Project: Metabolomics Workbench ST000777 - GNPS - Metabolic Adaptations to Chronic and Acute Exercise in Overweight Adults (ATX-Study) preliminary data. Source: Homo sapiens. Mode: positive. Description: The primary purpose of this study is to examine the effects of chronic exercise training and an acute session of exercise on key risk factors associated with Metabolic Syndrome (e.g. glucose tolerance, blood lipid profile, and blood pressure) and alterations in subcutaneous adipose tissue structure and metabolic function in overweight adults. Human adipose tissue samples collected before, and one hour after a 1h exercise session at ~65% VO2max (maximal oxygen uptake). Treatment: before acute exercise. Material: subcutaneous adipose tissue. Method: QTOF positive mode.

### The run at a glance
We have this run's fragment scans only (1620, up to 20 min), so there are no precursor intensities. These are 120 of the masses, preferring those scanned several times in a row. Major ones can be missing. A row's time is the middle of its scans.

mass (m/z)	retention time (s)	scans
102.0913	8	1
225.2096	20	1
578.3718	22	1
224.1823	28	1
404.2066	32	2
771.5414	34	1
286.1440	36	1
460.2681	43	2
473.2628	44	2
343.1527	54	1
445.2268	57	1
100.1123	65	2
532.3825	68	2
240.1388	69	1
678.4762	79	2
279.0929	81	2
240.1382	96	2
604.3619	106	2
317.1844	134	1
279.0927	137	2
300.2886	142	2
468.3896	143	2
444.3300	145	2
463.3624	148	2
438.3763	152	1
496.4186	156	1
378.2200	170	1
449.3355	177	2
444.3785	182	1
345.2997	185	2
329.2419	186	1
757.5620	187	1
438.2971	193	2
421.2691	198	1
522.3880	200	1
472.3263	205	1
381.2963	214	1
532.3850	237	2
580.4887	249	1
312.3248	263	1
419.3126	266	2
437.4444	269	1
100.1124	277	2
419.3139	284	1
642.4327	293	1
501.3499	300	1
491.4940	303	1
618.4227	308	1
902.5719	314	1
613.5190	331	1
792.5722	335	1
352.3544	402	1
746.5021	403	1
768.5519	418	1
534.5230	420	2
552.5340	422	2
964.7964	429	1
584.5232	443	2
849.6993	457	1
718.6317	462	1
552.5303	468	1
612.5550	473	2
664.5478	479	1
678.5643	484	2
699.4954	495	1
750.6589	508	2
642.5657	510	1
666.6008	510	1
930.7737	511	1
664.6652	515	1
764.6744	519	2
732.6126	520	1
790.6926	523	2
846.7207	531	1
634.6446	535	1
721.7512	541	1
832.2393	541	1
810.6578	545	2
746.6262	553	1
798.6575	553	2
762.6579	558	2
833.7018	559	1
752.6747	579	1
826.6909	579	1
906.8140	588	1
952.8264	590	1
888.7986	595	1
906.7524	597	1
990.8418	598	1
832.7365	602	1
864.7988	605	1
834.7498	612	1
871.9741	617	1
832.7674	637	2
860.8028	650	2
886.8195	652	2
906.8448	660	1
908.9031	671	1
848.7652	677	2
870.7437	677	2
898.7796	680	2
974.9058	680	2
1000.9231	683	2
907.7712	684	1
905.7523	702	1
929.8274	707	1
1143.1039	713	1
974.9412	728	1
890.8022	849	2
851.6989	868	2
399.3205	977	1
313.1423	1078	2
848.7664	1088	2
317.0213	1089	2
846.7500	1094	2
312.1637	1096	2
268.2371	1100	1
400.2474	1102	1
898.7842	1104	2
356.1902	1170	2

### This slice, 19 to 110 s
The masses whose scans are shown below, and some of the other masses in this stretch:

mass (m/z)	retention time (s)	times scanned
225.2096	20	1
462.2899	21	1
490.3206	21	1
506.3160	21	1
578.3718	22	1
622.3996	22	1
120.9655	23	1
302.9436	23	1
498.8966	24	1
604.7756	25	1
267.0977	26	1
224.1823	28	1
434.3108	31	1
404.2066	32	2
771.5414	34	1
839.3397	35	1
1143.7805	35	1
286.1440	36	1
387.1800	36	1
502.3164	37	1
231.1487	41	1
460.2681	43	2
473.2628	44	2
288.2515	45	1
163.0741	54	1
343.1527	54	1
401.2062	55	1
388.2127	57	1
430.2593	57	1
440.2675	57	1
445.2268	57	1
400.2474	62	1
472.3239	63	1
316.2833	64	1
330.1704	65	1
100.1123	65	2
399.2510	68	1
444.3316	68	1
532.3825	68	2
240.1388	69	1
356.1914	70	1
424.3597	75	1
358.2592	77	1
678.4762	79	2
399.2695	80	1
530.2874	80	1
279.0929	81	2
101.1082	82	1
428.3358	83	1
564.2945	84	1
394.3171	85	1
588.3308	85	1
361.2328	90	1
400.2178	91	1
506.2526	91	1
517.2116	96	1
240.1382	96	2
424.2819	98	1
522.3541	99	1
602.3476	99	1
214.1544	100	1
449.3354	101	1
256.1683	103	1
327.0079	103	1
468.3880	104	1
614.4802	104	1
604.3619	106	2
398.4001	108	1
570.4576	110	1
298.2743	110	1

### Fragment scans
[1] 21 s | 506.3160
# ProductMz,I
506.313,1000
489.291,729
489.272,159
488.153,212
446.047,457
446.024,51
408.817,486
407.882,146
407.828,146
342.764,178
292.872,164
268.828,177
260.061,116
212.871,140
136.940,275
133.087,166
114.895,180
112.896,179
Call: Precursor loses NH3 to 489.291. Fragments with one fitting formula: 133.087 C6H13O3+. No confident formula. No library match.

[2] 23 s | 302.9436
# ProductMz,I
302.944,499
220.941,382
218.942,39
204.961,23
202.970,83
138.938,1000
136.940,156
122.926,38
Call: Likely inorganic or metal-containing ion.

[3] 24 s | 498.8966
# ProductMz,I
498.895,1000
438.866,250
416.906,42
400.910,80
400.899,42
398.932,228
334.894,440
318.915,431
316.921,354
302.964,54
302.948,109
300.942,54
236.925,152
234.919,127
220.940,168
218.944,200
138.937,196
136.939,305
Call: Likely inorganic or metal-containing ion.

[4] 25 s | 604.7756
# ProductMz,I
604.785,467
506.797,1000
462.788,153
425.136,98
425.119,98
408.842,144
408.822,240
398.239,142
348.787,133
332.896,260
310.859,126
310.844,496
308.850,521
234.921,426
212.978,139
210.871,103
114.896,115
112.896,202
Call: Likely inorganic or metal-containing ion.

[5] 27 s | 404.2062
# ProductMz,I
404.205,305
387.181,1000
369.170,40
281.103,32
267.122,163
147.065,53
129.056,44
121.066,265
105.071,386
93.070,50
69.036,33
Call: Ion C22H30NO6+, likely [M+NH4]+ of C22H26O6; structure open.
Peak formulas, by exact mass:
404.205 = C22H30NO6+ precursor
387.181 = C22H27O6+ (loss of NH3)
267.122 = C14H19O5+ (loss of C8H11NO)
147.065 = C6H11O4+
121.066 = C8H9O+
93.070 = C7H9+
Ranked candidates for C22H26O6 [M+NH4]+:
Cc1ccc(C2OC3COC(c4ccc(C)cc4)OC3C(C(O)CO)O2)cc1: 0.47
Cc1cccc(C2OC3COC(c4cccc(C)c4)OC3C(C(O)CO)O2)c1: 0.06
Cc1ccccc1C1OC2COC(c3ccccc3C)OC2C(C(O)CO)O1: 0.05
Cc1ccc(C2OCC(C3OC(c4ccc(C)cc4)OC3C(O)CO)O2)cc1: 0.04
not listed: 0.38

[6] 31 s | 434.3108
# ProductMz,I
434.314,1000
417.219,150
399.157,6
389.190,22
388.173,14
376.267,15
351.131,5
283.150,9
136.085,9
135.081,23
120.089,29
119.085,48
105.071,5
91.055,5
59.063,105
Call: Fragments with one fitting formula: 135.081 C9H11O+, 119.085 C9H11+. No confident formula. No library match.

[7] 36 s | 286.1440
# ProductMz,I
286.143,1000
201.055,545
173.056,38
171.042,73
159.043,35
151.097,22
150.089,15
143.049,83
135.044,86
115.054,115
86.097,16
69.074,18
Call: C17H19NO3, seen as [M+H]+. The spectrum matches Piperine, O=C(C=CC=Cc1ccc2c(c1)OCO2)N1CCCCC1 (MSI level 2).
Peak formulas, by exact mass:
286.143 = C17H20NO3+ precursor
201.055 = C12H9O3+ (loss of C5H11N)
159.043 = C10H7O2+ (loss of C7H13NO)
143.049 = C10H7O+ (loss of C7H13NO2)
135.044 = C8H7O2+ (loss of C9H13NO)
115.054 = C9H7+ (loss of C8H13NO3)
86.097 = C5H12N+

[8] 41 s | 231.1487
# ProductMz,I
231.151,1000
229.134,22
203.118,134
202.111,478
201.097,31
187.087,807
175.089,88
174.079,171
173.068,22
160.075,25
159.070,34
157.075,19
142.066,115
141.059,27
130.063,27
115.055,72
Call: Ion C14H19N2O+, likely [M+H]+ of C14H18N2O; structure open.
Peak formulas, by exact mass:
231.151 = C14H19N2O+ precursor
203.118 = C12H15N2O+ (loss of C2H4)
202.111 = C12H14N2O+•
187.087 = C11H11N2O+ (loss of C3H8)
174.079 = C10H10N2O+•
142.066 = C10H8N+ (loss of C4H11NO)
115.055 = C9H7+ (loss of C5H12N2O)

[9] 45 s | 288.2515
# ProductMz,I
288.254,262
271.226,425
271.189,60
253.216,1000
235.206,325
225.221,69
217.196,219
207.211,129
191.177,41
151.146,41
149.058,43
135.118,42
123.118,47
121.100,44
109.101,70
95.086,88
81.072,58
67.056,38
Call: Level 3: related to the [M+NH4]+ ion of Nephrosteranic acid, CCCCCCCCCCCC1OC(=O)C(C)C1C(=O)O, with -CO (-27.9949 Da). Likely C16H30O3, observed as [M+NH4]+. The scaffold is a hypothesis.
Peak formulas, by exact mass:
288.254 = C16H34NO3+ precursor
271.226 = C16H31O3+ (loss of NH3)
253.216 = C16H29O2+ (loss of H2O + NH3)
235.206 = C16H27O+ (loss of 2 H2O + NH3)
225.221 = C15H29O+ (loss of CH5NO2)
217.196 = C16H25+
207.211 = C15H27+
121.100 = C9H13+
109.101 = C8H13+
95.086 = C7H11+

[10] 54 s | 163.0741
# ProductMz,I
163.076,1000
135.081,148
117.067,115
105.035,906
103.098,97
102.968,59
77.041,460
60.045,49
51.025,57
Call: Fragments with one fitting formula: 135.081 C9H11O+, 103.098 C3H11N4+. No confident formula. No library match.

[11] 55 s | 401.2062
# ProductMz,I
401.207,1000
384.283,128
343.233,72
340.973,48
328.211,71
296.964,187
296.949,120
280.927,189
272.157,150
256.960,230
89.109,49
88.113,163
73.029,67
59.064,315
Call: Fragments with one fitting formula: 88.113 C5H14N+, 73.029 C3H5O2+. No confident formula. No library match.

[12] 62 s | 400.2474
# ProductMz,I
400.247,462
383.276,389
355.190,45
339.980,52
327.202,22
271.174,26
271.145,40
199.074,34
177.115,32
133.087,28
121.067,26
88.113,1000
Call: Ion formula probably C22H35NNaO4+. This ion alone may not settle the call.

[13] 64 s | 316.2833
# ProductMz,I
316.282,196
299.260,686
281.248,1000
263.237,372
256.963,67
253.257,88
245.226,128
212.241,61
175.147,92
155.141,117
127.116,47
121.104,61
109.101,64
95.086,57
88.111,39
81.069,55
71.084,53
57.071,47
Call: Ion C18H38NO3+, likely [M+NH4]+ of C18H34O3; structure open. Likely class: Fatty Acyls.
Peak formulas, by exact mass:
316.282 = C18H38NO3+ precursor
299.260 = C18H35O3+ (loss of NH3)
281.248 = C18H33O2+ (loss of H2O + NH3)
263.237 = C18H31O+ (loss of 2 H2O + NH3)
245.226 = C18H29+
109.101 = C8H13+
95.086 = C7H11+
81.069 = C6H9+
Ranked candidates for C18H34O3 [M+NH4]+:
10-Oxooctadecanoic acid, CCCCCCCCC(=O)CCCCCCCCC(=O)O: 0.19
FA 18:1+1O, CCCCCCCCC1OC1CCCCCCCC(=O)O: 0.13
9-Oxooctadecanoic acid, CCCCCCCCCC(=O)CCCCCCCC(=O)O: 0.10
8-oxo-octadecanoic acid, CCCCCCCCCCC(=O)CCCCCCC(=O)O: 0.03
12-Oxooctadecanoic acid, CCCCCCC(=O)CCCCCCCCCCC(=O)O: 0.03
not listed: 0.52

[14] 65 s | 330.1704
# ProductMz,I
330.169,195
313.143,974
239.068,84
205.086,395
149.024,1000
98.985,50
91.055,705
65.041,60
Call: [M+NH4]+ of C19H20O4: Benzyl butyl phthalate, CCCCOC(=O)c1ccccc1C(=O)OCc1ccccc1, or an isomer much like it. Likely class: Benzene and substituted derivatives.
Peak formulas, by exact mass:
330.169 = C19H24NO4+ precursor
313.143 = C19H21O4+ (loss of NH3)
205.086 = C12H13O3+ (loss of C7H11NO)
149.024 = C8H5O3+ (loss of C11H19NO)
91.055 = C7H7+

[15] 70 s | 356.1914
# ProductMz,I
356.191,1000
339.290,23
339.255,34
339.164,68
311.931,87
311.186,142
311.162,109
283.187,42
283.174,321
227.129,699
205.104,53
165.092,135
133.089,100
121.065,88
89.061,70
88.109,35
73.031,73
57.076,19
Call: Formula candidates: C14H30NO9+, score 0.36. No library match.

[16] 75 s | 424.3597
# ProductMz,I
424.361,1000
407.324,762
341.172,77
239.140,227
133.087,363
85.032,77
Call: Ion formula probably C22H50NO6+. A better scan would help confirm this.

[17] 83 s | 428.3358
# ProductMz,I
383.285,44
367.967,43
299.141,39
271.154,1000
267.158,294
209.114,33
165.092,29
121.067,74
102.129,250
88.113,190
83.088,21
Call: Ion formula probably C24H46NO5+.
Peak formulas, by exact mass:
271.154 = C14H23O5+ (loss of C10H23N)
102.129 = C6H16N+
Ranked candidates for C24H42O5 [M+NH4]+:
3,4-didecoxyfuran-2,5-dione, CCCCCCCCCCOC1=C(OCCCCCCCCCC)C(=O)OC1=O: 0.15
2-[2-[2-(2-decoxyethoxy)ethoxy]ethoxy]ethoxybenzene, CCCCCCCCCCOCCOCCOCCOCCOc1ccccc1: 0.04
not listed: 0.81

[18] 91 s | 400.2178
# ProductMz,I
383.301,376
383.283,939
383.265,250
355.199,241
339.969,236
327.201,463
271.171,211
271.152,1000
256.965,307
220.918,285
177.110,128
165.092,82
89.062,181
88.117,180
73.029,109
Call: Precursor loses CH3NO to 355.199. Fragments with one fitting formula: 73.029 C3H5O2+. No confident formula. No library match.

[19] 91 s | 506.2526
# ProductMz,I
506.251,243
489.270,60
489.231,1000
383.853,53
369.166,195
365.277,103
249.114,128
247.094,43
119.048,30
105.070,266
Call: Fragments with one fitting formula: 105.070 C8H9+. Formula candidates: C25H41NNaO6S+, score 0.11. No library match.

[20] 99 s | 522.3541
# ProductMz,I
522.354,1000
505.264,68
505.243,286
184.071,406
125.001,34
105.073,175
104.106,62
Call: The ion is C26H53NO7P+.

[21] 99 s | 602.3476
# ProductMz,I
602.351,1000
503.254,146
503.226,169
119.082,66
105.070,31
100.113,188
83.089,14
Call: Fragments with one fitting formula: 105.070 C8H9+, 100.113 C6H14N+. No confident formula. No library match.

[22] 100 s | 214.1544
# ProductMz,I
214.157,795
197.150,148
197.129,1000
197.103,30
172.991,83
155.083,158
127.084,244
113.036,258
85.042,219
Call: Precursor loses NH3 to 197.129. Formula candidates: C10H20N3O2+, score 0.59. The first would be C10H19N3O2 as [M+H]+. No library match.

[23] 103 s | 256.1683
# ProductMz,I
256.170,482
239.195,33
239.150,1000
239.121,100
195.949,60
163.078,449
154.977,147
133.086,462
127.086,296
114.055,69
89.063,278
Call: Ion formula probably C17H22NO+. The call may need more than this one scan. Much of the strong signal is not assigned to this ion.

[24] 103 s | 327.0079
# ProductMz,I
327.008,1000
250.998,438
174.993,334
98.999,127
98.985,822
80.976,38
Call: Ion formula probably C9H19Cl3O4P+.

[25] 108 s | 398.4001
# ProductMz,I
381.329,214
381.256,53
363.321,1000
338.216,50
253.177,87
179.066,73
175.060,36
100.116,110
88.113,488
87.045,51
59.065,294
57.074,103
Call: Ion formula probably C25H52NO2+. A better scan would help confirm this.

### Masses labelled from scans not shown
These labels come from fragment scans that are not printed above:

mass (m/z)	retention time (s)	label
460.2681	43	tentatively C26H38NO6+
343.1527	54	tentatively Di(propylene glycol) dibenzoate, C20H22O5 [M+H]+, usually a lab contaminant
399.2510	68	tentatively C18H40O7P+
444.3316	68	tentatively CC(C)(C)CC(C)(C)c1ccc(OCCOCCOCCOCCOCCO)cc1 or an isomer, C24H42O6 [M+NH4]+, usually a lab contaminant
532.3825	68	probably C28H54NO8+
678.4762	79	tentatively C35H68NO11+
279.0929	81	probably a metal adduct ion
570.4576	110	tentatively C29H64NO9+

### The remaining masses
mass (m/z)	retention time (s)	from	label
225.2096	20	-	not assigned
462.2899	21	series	likely a PEG-type polymer or detergent, one of a series with steps of C2H4O
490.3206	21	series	likely a PEG-type polymer or detergent, one of a series with steps of C2H4O
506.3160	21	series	likely a PEG-type polymer or detergent, one of a series with steps of C2H4O
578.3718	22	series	likely a PEG-type polymer or detergent, one of a series with steps of C2H4O
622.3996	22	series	likely a PEG-type polymer or detergent, one of a series with steps of C2H4O
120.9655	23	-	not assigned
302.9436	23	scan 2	probably an inorganic or metal-containing ion
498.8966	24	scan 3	probably an inorganic or metal-containing ion
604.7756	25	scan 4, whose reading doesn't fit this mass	not assigned
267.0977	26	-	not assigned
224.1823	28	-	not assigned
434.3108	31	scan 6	not assigned
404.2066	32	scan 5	probably C22H26O6 [M+NH4]+
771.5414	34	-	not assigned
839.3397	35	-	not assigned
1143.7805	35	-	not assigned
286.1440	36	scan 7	putatively Piperine, C17H19NO3 [M+H]+
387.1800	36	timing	probably [M+H]+ of the molecule that gives 404.2066 (C22H26O6)
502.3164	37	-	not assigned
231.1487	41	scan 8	probably C14H18N2O [M+H]+
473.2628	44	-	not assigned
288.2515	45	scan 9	probably C16H30O3 [M+NH4]+
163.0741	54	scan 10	not assigned
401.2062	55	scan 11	not assigned
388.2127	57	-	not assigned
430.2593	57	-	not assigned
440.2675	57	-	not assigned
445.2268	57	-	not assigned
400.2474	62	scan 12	tentatively C22H35NNaO4+
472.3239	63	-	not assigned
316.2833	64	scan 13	probably C18H34O3 [M+NH4]+
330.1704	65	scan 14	Benzyl butyl phthalate or an isomer, C19H20O4 [M+NH4]+, usually a lab contaminant
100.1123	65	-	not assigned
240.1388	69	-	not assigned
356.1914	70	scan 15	not assigned
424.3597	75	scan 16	tentatively C22H50NO6+, in a PEG-type series, so probably a contaminant
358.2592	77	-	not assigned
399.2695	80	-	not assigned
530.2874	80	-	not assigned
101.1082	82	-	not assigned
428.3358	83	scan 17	tentatively C24H46NO5+
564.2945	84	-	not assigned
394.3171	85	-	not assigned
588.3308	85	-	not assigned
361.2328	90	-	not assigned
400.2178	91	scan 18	not assigned
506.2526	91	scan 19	not assigned
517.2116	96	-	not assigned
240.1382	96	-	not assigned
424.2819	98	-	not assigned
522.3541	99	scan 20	probably C26H53NO7P+
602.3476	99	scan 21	not assigned
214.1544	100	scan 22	not assigned
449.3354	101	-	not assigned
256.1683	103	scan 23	tentatively C17H22NO+ (the spectrum may be mixed)
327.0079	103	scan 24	tentatively C9H19Cl3O4P+
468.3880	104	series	likely a PEG-type polymer or detergent, one of a series with steps of C2H4O
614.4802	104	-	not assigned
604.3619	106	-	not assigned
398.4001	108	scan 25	tentatively C25H52NO2+
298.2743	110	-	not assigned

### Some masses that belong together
- At 32 s, 2 masses probably come from one molecule, C22H26O6: 404.2066 [M+NH4]+ and 387.1800 [M+H]+.